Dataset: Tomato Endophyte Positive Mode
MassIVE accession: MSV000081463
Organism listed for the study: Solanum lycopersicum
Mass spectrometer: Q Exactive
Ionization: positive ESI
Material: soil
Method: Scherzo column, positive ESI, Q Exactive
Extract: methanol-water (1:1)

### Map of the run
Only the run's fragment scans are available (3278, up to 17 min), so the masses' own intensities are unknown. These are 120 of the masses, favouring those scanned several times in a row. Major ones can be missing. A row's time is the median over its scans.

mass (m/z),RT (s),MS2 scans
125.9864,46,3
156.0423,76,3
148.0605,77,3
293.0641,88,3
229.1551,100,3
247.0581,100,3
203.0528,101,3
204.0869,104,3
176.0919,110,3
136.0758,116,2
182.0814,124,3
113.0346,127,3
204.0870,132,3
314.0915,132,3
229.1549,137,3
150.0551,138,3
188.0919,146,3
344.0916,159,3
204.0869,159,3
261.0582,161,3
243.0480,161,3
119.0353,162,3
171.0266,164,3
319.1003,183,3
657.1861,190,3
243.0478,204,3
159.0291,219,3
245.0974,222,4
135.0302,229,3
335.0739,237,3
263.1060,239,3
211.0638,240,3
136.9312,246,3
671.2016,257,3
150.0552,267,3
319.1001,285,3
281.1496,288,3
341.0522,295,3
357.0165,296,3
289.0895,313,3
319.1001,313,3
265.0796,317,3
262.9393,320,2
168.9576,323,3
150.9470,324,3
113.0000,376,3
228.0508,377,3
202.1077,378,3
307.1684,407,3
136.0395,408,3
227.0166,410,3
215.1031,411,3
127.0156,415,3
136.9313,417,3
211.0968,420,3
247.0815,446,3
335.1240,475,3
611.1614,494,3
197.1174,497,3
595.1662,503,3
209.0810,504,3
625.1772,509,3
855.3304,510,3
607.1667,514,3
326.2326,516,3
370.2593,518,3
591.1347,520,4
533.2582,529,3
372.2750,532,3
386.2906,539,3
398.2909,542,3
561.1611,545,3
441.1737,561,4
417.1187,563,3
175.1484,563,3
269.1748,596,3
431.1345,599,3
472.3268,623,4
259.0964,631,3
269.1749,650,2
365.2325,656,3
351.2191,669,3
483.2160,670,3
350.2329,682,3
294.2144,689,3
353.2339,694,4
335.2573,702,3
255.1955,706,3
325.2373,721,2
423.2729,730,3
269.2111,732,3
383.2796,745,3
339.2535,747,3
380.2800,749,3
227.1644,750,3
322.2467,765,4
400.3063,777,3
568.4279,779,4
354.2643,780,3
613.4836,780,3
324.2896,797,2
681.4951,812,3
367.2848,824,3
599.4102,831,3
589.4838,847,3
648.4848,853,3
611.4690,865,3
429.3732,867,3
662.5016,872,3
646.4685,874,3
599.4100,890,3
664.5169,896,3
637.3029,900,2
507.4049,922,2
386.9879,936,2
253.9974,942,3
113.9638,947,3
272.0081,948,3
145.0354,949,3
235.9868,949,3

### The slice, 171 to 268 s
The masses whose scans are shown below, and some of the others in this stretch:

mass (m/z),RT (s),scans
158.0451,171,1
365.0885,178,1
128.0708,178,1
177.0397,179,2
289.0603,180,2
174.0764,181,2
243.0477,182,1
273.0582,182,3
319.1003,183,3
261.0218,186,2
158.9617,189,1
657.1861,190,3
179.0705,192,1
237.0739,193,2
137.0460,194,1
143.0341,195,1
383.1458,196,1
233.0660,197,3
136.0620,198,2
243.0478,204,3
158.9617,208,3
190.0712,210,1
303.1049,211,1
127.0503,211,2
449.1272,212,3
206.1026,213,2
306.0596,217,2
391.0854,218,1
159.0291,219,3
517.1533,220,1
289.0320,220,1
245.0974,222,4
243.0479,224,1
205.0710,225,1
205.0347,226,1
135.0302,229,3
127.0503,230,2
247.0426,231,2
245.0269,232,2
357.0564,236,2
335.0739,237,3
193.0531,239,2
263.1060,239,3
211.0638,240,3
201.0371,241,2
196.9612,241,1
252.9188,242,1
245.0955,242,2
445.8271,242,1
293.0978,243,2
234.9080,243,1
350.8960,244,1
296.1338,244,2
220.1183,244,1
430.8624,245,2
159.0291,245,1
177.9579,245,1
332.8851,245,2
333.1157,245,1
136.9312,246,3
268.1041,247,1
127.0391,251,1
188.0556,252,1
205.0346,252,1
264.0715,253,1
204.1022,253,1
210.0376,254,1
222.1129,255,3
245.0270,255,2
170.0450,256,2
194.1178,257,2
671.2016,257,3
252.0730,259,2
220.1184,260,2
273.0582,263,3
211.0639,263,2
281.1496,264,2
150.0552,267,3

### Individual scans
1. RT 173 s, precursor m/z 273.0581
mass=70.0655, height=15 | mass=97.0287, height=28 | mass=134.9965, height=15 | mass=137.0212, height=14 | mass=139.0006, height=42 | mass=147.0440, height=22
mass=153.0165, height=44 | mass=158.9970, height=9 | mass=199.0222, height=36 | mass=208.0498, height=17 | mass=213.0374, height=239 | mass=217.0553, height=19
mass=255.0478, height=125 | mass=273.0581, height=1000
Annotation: Ion C9H14NaO8+, likely [M+Na]+ of C9H14O8; structure open. Confidence 0.89.
Peak assignments: 97.0287 = C5H5O2+ | 137.0212 = C5H6NaO3+ | 139.0006 = C4H4NaO4+ | 147.0440 = C9H7O2+ | 153.0165 = C5H6NaO4+ | 199.0222 = C6H8NaO6+ | 213.0374 = C7H10NaO6+ | 255.0478 = C9H12NaO7+ | 273.0581 = precursor

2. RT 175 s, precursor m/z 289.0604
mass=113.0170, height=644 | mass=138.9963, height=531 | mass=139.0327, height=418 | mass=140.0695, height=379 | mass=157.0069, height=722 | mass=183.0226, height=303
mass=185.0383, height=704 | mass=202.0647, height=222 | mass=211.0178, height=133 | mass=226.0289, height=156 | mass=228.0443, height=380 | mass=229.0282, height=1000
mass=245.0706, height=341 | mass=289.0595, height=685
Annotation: Ion C9H13N4O5S+, likely [M+H]+ of C9H12N4O5S; structure open. Confidence 0.83.
Peak assignments: 113.0170 = C4H5N2S+ | 138.9963 = C5H3N2OS+ | 139.0327 = C6H7N2S+ | 140.0695 = C5H8N4O+• | 157.0069 = C5H5N2O2S+ | 183.0226 = C7H7N2O2S+ | 185.0383 = C7H9N2O2S+ | 202.0647 = C7H12N3O2S+ | 211.0178 = C8H7N2O3S+ | 226.0289 = C8H8N3O3S+ | 228.0443 = C8H10N3O3S+ | 229.0282 = C8H9N2O4S+ | 245.0706 = C8H13N4O3S+ | 289.0595 = precursor

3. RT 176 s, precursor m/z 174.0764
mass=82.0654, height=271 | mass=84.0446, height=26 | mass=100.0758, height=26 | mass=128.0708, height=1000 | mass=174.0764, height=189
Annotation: Ion C7H12NO4+, likely [M+H]+ of C7H11NO4; structure open. Confidence 0.85. Likely class: Carboxylic acids and derivatives.
Peak assignments: 82.0654 = C5H8N+ | 128.0708 = C6H10NO2+ | 174.0764 = precursor

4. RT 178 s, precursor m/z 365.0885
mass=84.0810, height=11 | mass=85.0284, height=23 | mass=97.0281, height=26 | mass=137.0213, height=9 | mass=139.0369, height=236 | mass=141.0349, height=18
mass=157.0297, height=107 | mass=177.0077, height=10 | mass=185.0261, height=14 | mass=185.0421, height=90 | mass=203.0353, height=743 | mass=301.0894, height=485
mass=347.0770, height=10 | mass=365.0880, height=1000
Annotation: Ion C12H22NaO9S+, likely [M+Na]+ of C12H22O9S; structure open. Confidence 0.97.
Chance of each structure for C12H22O9S [M+Na]+: C[S+]([O-])CCCC(OC1OC(CO)C(O)C(O)C1O)C(=O)O (in silico) 11% | other 89%
Peak assignments: 139.0369 = C5H8NaO3+ | 157.0297 = C5H10NaO2S+ | 203.0353 = C6H12NaO4S+ | 301.0894 = C11H18NaO8+ | 365.0880 = precursor

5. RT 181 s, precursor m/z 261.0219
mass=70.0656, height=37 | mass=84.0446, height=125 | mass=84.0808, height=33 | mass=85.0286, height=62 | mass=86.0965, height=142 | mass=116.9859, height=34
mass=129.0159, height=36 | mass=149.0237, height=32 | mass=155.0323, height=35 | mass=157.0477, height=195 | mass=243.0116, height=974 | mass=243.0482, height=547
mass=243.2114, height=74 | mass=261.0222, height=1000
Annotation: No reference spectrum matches. No confident formula. Losses from the precursor: H2O to 243.0116.

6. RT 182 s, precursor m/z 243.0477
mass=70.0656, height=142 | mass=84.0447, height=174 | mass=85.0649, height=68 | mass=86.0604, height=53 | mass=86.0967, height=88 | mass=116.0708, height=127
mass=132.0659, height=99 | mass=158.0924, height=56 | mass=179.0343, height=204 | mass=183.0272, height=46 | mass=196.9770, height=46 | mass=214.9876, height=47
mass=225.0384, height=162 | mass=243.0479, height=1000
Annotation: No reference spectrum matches. No confident formula. Losses from the precursor: H2O to 225.0384, C2H4O2 to 183.0272. Small ions: 85.0649 C5H9O+, 84.0447 C4H6NO+.

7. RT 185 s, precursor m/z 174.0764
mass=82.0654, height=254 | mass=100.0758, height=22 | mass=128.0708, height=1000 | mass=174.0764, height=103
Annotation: Ion C7H12NO4+, likely [M+H]+ of C7H11NO4; structure open. Confidence 0.85. Likely class: Carboxylic acids and derivatives.
Peak assignments: 82.0654 = C5H8N+ | 128.0708 = C6H10NO2+ | 174.0764 = precursor

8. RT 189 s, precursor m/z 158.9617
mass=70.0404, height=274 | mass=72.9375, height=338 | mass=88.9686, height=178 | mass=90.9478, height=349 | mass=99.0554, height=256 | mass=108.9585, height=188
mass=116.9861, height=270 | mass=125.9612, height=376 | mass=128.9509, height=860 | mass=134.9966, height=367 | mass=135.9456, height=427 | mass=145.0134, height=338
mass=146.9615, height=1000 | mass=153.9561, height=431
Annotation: Reads as salt cluster ion. Confidence 0.80.

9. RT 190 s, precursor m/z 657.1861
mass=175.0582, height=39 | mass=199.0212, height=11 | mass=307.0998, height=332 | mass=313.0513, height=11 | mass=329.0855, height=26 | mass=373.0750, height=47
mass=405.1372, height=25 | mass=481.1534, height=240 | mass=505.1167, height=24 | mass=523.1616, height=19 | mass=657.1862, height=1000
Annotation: Ion C23H38NaO20+, likely [M+Na]+ of C23H38O20; structure open. Confidence 0.94.
Peak assignments: 175.0582 = C5H12NaO5+ | 307.0998 = C10H20NaO9+ | 329.0855 = C12H18NaO9+ | 373.0750 = C13H18NaO11+ | 405.1372 = C15H26NaO11+ | 481.1534 = C17H30NaO14+ | 505.1167 = C18H26NaO15+ | 657.1862 = precursor

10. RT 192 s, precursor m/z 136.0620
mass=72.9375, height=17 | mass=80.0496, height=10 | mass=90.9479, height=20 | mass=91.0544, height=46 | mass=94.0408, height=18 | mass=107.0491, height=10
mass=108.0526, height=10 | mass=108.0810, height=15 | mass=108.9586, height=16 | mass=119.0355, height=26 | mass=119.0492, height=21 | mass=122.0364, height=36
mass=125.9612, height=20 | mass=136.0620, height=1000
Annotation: Ion formula C5H6N5+; adduct and structure open.

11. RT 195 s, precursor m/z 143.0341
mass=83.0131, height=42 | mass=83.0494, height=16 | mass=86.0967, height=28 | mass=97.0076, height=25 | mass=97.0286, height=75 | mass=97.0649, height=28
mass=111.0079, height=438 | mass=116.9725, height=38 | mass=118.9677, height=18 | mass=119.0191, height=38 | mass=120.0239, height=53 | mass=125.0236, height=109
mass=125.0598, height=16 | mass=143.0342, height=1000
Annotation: Ion C6H7O4+, likely [M+H]+ of C6H6O4; structure open. Confidence 0.86.
Peak assignments: 83.0131 = C4H3O2+ | 97.0286 = C5H5O2+ | 111.0079 = C5H3O3+ | 125.0236 = C6H5O3+ | 143.0342 = precursor

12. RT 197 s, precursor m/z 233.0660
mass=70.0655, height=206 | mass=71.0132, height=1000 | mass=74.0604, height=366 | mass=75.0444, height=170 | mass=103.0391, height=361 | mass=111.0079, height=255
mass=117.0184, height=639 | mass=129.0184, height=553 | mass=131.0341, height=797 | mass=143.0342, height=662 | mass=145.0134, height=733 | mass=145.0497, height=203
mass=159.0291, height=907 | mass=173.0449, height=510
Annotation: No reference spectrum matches. No confident formula. Losses from the precursor: C2H4O2 to 173.0449, C6H10O5 to 71.0132. Small ions: 159.0291 C6H7O5+, 145.0134 C5H5O5+, 143.0342 C6H7O4+, 111.0079 C5H3O3+, 103.0391 C4H7O3+, 75.0444 C3H7O2+, 74.0604 C3H8NO+, 71.0132 C3H3O2+, 70.0655 C4H8N+.

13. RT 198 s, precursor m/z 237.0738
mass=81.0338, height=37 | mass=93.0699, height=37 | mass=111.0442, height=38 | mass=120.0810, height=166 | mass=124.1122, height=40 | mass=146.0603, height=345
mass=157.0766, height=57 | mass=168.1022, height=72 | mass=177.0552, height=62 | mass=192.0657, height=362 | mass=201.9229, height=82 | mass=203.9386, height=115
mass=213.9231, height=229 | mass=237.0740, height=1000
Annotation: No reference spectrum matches. No confident formula. Small ions: 157.0766 C10H9N2+, 111.0442 C6H7O2+, 93.0699 C7H9+, 81.0338 C5H5O+.

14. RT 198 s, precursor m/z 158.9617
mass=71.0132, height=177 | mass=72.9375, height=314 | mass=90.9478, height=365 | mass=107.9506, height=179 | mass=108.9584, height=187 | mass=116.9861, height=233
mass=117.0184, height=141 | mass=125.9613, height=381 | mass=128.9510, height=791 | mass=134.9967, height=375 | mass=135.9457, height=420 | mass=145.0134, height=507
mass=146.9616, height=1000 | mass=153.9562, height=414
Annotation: Reads as salt cluster ion. Confidence 0.80.

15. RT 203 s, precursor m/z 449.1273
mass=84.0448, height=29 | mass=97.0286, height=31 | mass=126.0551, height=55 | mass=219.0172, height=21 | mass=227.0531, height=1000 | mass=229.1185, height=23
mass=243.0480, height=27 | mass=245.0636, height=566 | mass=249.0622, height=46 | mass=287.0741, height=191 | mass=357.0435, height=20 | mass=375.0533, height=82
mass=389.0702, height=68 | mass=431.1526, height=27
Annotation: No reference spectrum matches. No confident formula. Losses from the precursor: C6H10O5 to 287.0741. Small ions: 126.0551 C6H8NO2+.

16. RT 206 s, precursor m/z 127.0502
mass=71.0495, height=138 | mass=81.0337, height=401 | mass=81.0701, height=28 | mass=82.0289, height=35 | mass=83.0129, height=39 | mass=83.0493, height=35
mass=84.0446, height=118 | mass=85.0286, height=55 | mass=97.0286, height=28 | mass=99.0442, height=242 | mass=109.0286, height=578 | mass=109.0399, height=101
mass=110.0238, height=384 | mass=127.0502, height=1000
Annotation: Ion formula C5H7N2O2+; adduct and structure open.

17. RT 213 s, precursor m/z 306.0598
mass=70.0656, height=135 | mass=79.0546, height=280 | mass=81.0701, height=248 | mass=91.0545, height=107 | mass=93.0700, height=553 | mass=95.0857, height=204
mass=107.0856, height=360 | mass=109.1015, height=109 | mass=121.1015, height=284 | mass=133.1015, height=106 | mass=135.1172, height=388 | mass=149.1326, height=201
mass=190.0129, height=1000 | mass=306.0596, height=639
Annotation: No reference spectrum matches. No confident formula. Small ions: 95.0857 C7H11+, 93.0700 C7H9+, 91.0545 C7H7+, 81.0701 C6H9+, 79.0546 C6H7+, 70.0656 C4H8N+.

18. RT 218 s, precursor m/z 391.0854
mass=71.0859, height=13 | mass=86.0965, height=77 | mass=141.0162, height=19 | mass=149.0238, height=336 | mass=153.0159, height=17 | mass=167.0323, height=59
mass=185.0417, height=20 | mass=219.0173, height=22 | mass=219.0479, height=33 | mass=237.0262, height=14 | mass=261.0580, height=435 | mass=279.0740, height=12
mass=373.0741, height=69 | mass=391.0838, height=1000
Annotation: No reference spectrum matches. No confident formula. Losses from the precursor: H2O to 373.0741. Small ions: 86.0965 C5H12N+.

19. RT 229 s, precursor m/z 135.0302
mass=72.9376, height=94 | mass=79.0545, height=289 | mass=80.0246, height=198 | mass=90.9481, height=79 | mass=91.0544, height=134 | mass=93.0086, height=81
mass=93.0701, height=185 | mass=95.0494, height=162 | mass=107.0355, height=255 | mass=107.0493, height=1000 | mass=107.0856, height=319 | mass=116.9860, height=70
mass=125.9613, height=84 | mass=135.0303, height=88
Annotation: Ion formula C5H3N4O+; adduct and structure open. This ion alone may not settle the call. Some main peaks are unassigned, so the spectrum may be mixed.

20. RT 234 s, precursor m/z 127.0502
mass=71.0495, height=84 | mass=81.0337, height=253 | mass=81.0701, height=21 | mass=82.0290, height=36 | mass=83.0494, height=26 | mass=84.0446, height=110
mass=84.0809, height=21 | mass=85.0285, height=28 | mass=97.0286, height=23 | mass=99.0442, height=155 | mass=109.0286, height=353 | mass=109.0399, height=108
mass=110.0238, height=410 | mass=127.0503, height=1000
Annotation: [M+H]+ of C5H6N2O2, probably Thymine, Cc1cnc(O)nc1O.

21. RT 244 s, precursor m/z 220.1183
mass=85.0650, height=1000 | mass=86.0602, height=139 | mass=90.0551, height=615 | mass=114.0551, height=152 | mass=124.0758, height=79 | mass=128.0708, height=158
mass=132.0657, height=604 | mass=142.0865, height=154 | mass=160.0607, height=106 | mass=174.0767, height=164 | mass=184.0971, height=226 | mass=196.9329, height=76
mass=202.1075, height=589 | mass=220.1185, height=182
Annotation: [M+H]+ of C9H17NO5, probably pantothenic acid, CC(C)(CO)C(O)C(=O)NCCC(=O)O. Confidence 0.78.
Chance of each structure for C9H17NO5 [M+H]+: pantothenic acid, CC(C)(CO)C(O)C(=O)NCCC(=O)O 78% | other 22%
Peak assignments: 85.0650 = C5H9O+ | 86.0602 = C4H8NO+ | 90.0551 = C3H8NO2+ | 114.0551 = C5H8NO2+ | 124.0758 = C7H10NO+ | 128.0708 = C6H10NO2+ | 132.0657 = C5H10NO3+ | 142.0865 = C7H12NO2+ | 160.0607 = C6H10NO4+ | 174.0767 = C7H12NO4+ | 184.0971 = C9H14NO3+ | 202.1075 = C9H16NO4+ | 220.1185 = precursor

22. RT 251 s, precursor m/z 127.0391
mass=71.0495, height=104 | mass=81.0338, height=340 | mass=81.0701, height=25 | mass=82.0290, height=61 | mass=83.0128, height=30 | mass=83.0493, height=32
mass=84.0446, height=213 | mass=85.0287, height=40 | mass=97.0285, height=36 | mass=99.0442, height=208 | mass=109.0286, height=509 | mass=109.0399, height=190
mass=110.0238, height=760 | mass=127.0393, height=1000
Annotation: Ion formula C6H7O3+; adduct and structure open.

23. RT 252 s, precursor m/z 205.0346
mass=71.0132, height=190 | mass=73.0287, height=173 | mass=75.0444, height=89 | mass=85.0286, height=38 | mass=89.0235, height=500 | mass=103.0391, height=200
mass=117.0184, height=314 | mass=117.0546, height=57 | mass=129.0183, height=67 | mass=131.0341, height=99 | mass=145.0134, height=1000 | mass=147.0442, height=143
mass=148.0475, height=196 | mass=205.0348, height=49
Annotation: Ion formula probably C7H9O7+. Confidence 0.81.
Peak assignments: 71.0132 = C3H3O2+ | 73.0287 = C3H5O2+ | 75.0444 = C3H7O2+ | 89.0235 = C3H5O3+ | 103.0391 = C4H7O3+ | 117.0184 = C4H5O4+ | 117.0546 = C5H9O3+ | 129.0183 = C5H5O4+ | 131.0341 = C5H7O4+ | 145.0134 = C5H5O5+ | 205.0348 = precursor

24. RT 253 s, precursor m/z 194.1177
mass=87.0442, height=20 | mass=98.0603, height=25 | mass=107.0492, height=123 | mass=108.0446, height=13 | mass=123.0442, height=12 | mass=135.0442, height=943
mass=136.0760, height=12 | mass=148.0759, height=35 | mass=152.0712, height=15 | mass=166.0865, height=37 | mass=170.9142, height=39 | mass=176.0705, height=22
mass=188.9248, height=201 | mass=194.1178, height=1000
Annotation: Ion formula C11H16NO2+; adduct and structure open. Confidence 0.99.
Peak assignments: 107.0492 = C7H7O+ | 135.0442 = C8H7O2+ | 194.1178 = precursor

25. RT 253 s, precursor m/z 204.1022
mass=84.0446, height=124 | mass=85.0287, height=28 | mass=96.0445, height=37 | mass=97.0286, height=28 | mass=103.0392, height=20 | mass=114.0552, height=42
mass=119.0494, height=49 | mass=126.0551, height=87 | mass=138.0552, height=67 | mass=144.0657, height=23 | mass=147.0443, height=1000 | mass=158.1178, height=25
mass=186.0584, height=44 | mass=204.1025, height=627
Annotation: Tentatively N-cyclopropyl-3-(4-hydroxyphenyl)prop-2-enamide, O=C(C=Cc1ccc(O)cc1)NC1CC1 or a related isomer (C12H13NO2, [M+H]+). Confidence 0.51.
Chance of each structure for C12H13NO2 [M+H]+: N-cyclopropyl-3-(4-hydroxyphenyl)prop-2-enamide, O=C(C=Cc1ccc(O)cc1)NC1CC1 42% | 3-(4-hydroxyphenyl)-N-prop-2-enylprop-2-enamide, C=CCNC(=O)C=Cc1ccc(O)cc1 23% | other 35%
Peak assignments: 84.0446 = C4H6NO+ | 114.0552 = C5H8NO2+ | 119.0494 = C8H7O+ | 126.0551 = C6H8NO2+ | 138.0552 = C7H8NO2+ | 147.0443 = C9H7O2+ | 204.1025 = precursor

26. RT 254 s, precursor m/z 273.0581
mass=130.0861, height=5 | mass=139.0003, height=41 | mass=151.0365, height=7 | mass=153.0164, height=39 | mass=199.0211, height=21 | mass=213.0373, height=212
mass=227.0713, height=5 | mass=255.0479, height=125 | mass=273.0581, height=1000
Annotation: Ion C9H14NaO8+, likely [M+Na]+ of C9H14O8; structure open. Confidence 0.98.
Chance of each structure for C9H14O8 [M+Na]+: O=C1OC(C(O)CO)C(OCC(O)CO)=C1O 11% | other 89%
Peak assignments: 139.0003 = C4H4NaO4+ | 153.0164 = C5H6NaO4+ | 199.0211 = C6H8NaO6+ | 213.0373 = C7H10NaO6+ | 255.0479 = C9H12NaO7+ | 273.0581 = precursor

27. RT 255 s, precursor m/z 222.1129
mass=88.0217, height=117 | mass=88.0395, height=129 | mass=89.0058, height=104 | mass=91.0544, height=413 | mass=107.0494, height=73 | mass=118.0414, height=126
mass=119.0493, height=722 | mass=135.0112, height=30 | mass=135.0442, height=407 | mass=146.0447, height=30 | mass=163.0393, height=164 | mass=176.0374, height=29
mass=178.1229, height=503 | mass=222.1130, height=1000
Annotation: Ion formula C12H16NO3+; adduct and structure open. Confidence 1.00.
Peak assignments: 88.0395 = C3H6NO2+ | 91.0544 = C7H7+ | 107.0494 = C7H7O+ | 118.0414 = C8H6O+• | 119.0493 = C8H7O+ | 135.0442 = C8H7O2+ | 163.0393 = C9H7O3+ | 178.1229 = C11H16NO+ | 222.1130 = precursor

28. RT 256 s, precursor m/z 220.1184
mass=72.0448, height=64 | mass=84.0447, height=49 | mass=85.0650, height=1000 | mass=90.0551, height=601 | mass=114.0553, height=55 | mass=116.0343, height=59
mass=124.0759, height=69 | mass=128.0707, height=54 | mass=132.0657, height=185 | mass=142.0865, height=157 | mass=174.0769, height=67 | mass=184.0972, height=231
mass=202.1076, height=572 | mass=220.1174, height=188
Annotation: [M+H]+ of C9H17NO5. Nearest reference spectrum pantothenic acid, CC(C)(CO)C(O)C(=O)NCCC(=O)O; the fit is partial, so an isomer is as likely.
Peak assignments: 72.0448 = C3H6NO+ | 85.0650 = C5H9O+ | 90.0551 = C3H8NO2+ | 116.0343 = C4H6NO3+ | 124.0759 = C7H10NO+ | 142.0865 = C7H12NO2+ | 184.0972 = C9H14NO3+ | 202.1076 = C9H16NO4+ | 220.1174 = precursor

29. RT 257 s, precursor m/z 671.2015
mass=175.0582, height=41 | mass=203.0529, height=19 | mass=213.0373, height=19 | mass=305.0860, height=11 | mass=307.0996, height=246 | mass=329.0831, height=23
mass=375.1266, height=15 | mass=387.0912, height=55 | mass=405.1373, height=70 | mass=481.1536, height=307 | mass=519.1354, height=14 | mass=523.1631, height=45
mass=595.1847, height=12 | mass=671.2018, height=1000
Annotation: Ion C24H40NaO20+, likely [M+Na]+ of C24H40O20; structure open. Confidence 0.97.
Peak assignments: 175.0582 = C5H12NaO5+ | 203.0529 = C6H12NaO6+ | 213.0373 = C7H10NaO6+ | 307.0996 = C10H20NaO9+ | 375.1266 = C14H24NaO10+ | 387.0912 = C14H20NaO11+ | 405.1373 = C15H26NaO11+ | 481.1536 = C17H30NaO14+ | 519.1354 = C21H27O15+ | 523.1631 = C19H32NaO15+ | 671.2018 = precursor

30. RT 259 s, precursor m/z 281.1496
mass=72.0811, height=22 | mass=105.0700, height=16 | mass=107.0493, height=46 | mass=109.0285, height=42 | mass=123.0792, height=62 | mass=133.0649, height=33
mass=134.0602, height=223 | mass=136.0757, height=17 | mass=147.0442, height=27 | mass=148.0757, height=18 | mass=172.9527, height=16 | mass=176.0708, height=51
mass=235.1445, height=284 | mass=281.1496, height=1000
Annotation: Ion formula probably C14H21N2O4+. Confidence 0.90. Likely class: Carboxylic acids and derivatives.
Chance of each structure for C14H20N2O4 [M+H]+: CCC(C)C(N=Cc1c(CO)cnc(C)c1O)C(=O)O 17% | Val-Tyr, CC(C)C(N)C(=O)NC(Cc1ccc(O)cc1)C(=O)O 3% | other 80%
Peak assignments: 72.0811 = C4H10N+ | 105.0700 = C8H9+ | 107.0493 = C7H7O+ | 109.0285 = C6H5O2+ | 133.0649 = C9H9O+ | 134.0602 = C8H8NO+ | 136.0757 = C8H10NO+ | 147.0442 = C9H7O2+ | 148.0757 = C9H10NO+ | 176.0708 = C10H10NO2+ | 235.1445 = C13H19N2O2+ | 281.1496 = precursor

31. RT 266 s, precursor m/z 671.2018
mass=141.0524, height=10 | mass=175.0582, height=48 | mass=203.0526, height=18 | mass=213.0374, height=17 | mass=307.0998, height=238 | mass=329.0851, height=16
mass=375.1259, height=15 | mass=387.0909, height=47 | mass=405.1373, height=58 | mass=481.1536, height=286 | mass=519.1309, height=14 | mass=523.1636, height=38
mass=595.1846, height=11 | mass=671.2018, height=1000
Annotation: Ion C24H40NaO20+, likely [M+Na]+ of C24H40O20; structure open. Confidence 0.97. Likely class: Organooxygen compounds.
Peak assignments: 175.0582 = C5H12NaO5+ | 203.0526 = C6H12NaO6+ | 213.0374 = C7H10NaO6+ | 307.0998 = C10H20NaO9+ | 329.0851 = C12H18NaO9+ | 375.1259 = C14H24NaO10+ | 387.0909 = C14H20NaO11+ | 405.1373 = C15H26NaO11+ | 481.1536 = C17H30NaO14+ | 519.1309 = C19H28NaO15+ | 523.1636 = C19H32NaO15+ | 671.2018 = precursor

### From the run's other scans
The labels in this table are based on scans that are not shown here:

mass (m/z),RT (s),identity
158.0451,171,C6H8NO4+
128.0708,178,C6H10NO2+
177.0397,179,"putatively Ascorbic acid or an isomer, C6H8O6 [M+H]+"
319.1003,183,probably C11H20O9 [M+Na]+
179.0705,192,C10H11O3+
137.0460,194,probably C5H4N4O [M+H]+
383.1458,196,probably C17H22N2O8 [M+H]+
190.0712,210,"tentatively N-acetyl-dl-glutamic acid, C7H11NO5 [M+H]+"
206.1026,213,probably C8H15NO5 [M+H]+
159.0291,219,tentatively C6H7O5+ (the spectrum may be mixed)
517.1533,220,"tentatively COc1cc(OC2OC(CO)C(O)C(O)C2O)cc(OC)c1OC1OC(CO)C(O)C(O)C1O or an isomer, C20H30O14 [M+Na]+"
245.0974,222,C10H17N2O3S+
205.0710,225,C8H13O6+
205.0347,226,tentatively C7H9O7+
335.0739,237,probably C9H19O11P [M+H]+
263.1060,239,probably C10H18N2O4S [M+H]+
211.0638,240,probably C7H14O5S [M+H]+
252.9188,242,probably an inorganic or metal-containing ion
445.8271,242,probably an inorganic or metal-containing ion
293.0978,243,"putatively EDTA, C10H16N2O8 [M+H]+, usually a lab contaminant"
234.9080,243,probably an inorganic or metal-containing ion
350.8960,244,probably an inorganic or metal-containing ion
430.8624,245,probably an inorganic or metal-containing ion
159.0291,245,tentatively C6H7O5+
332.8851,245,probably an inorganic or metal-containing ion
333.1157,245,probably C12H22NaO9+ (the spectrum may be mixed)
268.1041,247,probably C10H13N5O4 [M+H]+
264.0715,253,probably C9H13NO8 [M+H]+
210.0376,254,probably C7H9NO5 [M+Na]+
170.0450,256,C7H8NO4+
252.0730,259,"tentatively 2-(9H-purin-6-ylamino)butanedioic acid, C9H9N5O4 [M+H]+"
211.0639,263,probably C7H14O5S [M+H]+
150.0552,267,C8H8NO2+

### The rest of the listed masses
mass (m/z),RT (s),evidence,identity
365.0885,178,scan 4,probably C12H22O9S [M+Na]+
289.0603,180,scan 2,probably C9H12N4O5S [M+H]+
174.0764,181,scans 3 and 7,probably C7H11NO4 [M+H]+
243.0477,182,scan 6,no label
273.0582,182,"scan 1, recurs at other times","probably C9H14O8 [M+Na]+ (perhaps background, or a peak's tail)"
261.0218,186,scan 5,no label
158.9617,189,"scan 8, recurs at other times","probably a salt cluster ion (perhaps background, or a peak's tail)"
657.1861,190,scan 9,probably C23H38O20 [M+Na]+
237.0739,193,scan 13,no label
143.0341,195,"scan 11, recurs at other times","probably C6H6O4 [M+H]+ (perhaps background, or a peak's tail)"
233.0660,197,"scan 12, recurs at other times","no label (perhaps background, or a peak's tail)"
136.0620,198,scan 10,probably C5H6N5+
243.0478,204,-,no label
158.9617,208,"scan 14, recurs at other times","probably a salt cluster ion (perhaps background, or a peak's tail)"
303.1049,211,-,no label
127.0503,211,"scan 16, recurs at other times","probably C5H7N2O2+ (perhaps background, or a peak's tail)"
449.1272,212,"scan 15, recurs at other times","no label (perhaps background, or a peak's tail)"
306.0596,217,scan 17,no label
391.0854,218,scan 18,no label
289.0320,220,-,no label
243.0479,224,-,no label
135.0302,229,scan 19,probably C5H3N4O+ (the spectrum may be mixed)
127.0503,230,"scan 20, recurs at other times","likely Thymine, C5H6N2O2 [M+H]+ (perhaps background, or a peak's tail)"
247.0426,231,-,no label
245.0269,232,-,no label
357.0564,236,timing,probably [M+Na]+ of the molecule that gives 335.0739 (C9H19O11P)
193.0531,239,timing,probably [M+H-H2O]+ of the molecule that gives 211.0638 (C7H14O5S)
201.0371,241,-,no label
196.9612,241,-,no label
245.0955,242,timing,probably [M+H-H2O]+ of the molecule that gives 263.1060 (C10H18N2O4S)
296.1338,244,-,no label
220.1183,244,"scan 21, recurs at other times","likely pantothenic acid, C9H17NO5 [M+H]+ (perhaps background, or a peak's tail)"
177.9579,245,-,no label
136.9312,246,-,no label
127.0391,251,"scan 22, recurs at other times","probably C6H7O3+ (perhaps background, or a peak's tail)"
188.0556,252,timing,probably [M+H]+ of the molecule that gives 210.0376 (C7H9NO5)
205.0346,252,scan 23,tentatively C7H9O7+
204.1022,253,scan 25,"tentatively N-cyclopropyl-3-(4-hydroxyphenyl)prop-2-enamide or an isomer, C12H13NO2 [M+H]+"
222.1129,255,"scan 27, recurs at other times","C12H16NO3+ (perhaps background, or a peak's tail)"
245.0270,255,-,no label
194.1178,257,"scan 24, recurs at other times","C11H16NO2+ (perhaps background, or a peak's tail)"
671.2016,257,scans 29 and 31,probably C24H40O20 [M+Na]+
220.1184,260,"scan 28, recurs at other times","tentatively pantothenic acid or an isomer, C9H17NO5 [M+H]+ (perhaps background, or a peak's tail)"
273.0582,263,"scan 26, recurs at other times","probably C9H14O8 [M+Na]+ (perhaps background, or a peak's tail)"
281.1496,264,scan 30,tentatively C14H21N2O4+

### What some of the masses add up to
- At 237 s, 2 masses probably come from one molecule, C9H19O11P: 335.0739 [M+H]+ and 357.0564 [M+Na]+.
- At 239 s, 2 masses probably come from one molecule, C10H18N2O4S: 263.1060 [M+H]+ and 245.0955 [M+H-H2O]+.
- At 240 s, 2 masses probably come from one molecule, C7H14O5S: 211.0638 [M+H]+ and 193.0531 [M+H-H2O]+.
- At 254 s, 2 masses probably come from one molecule, C7H9NO5: 210.0376 [M+Na]+ and 188.0556 [M+H]+.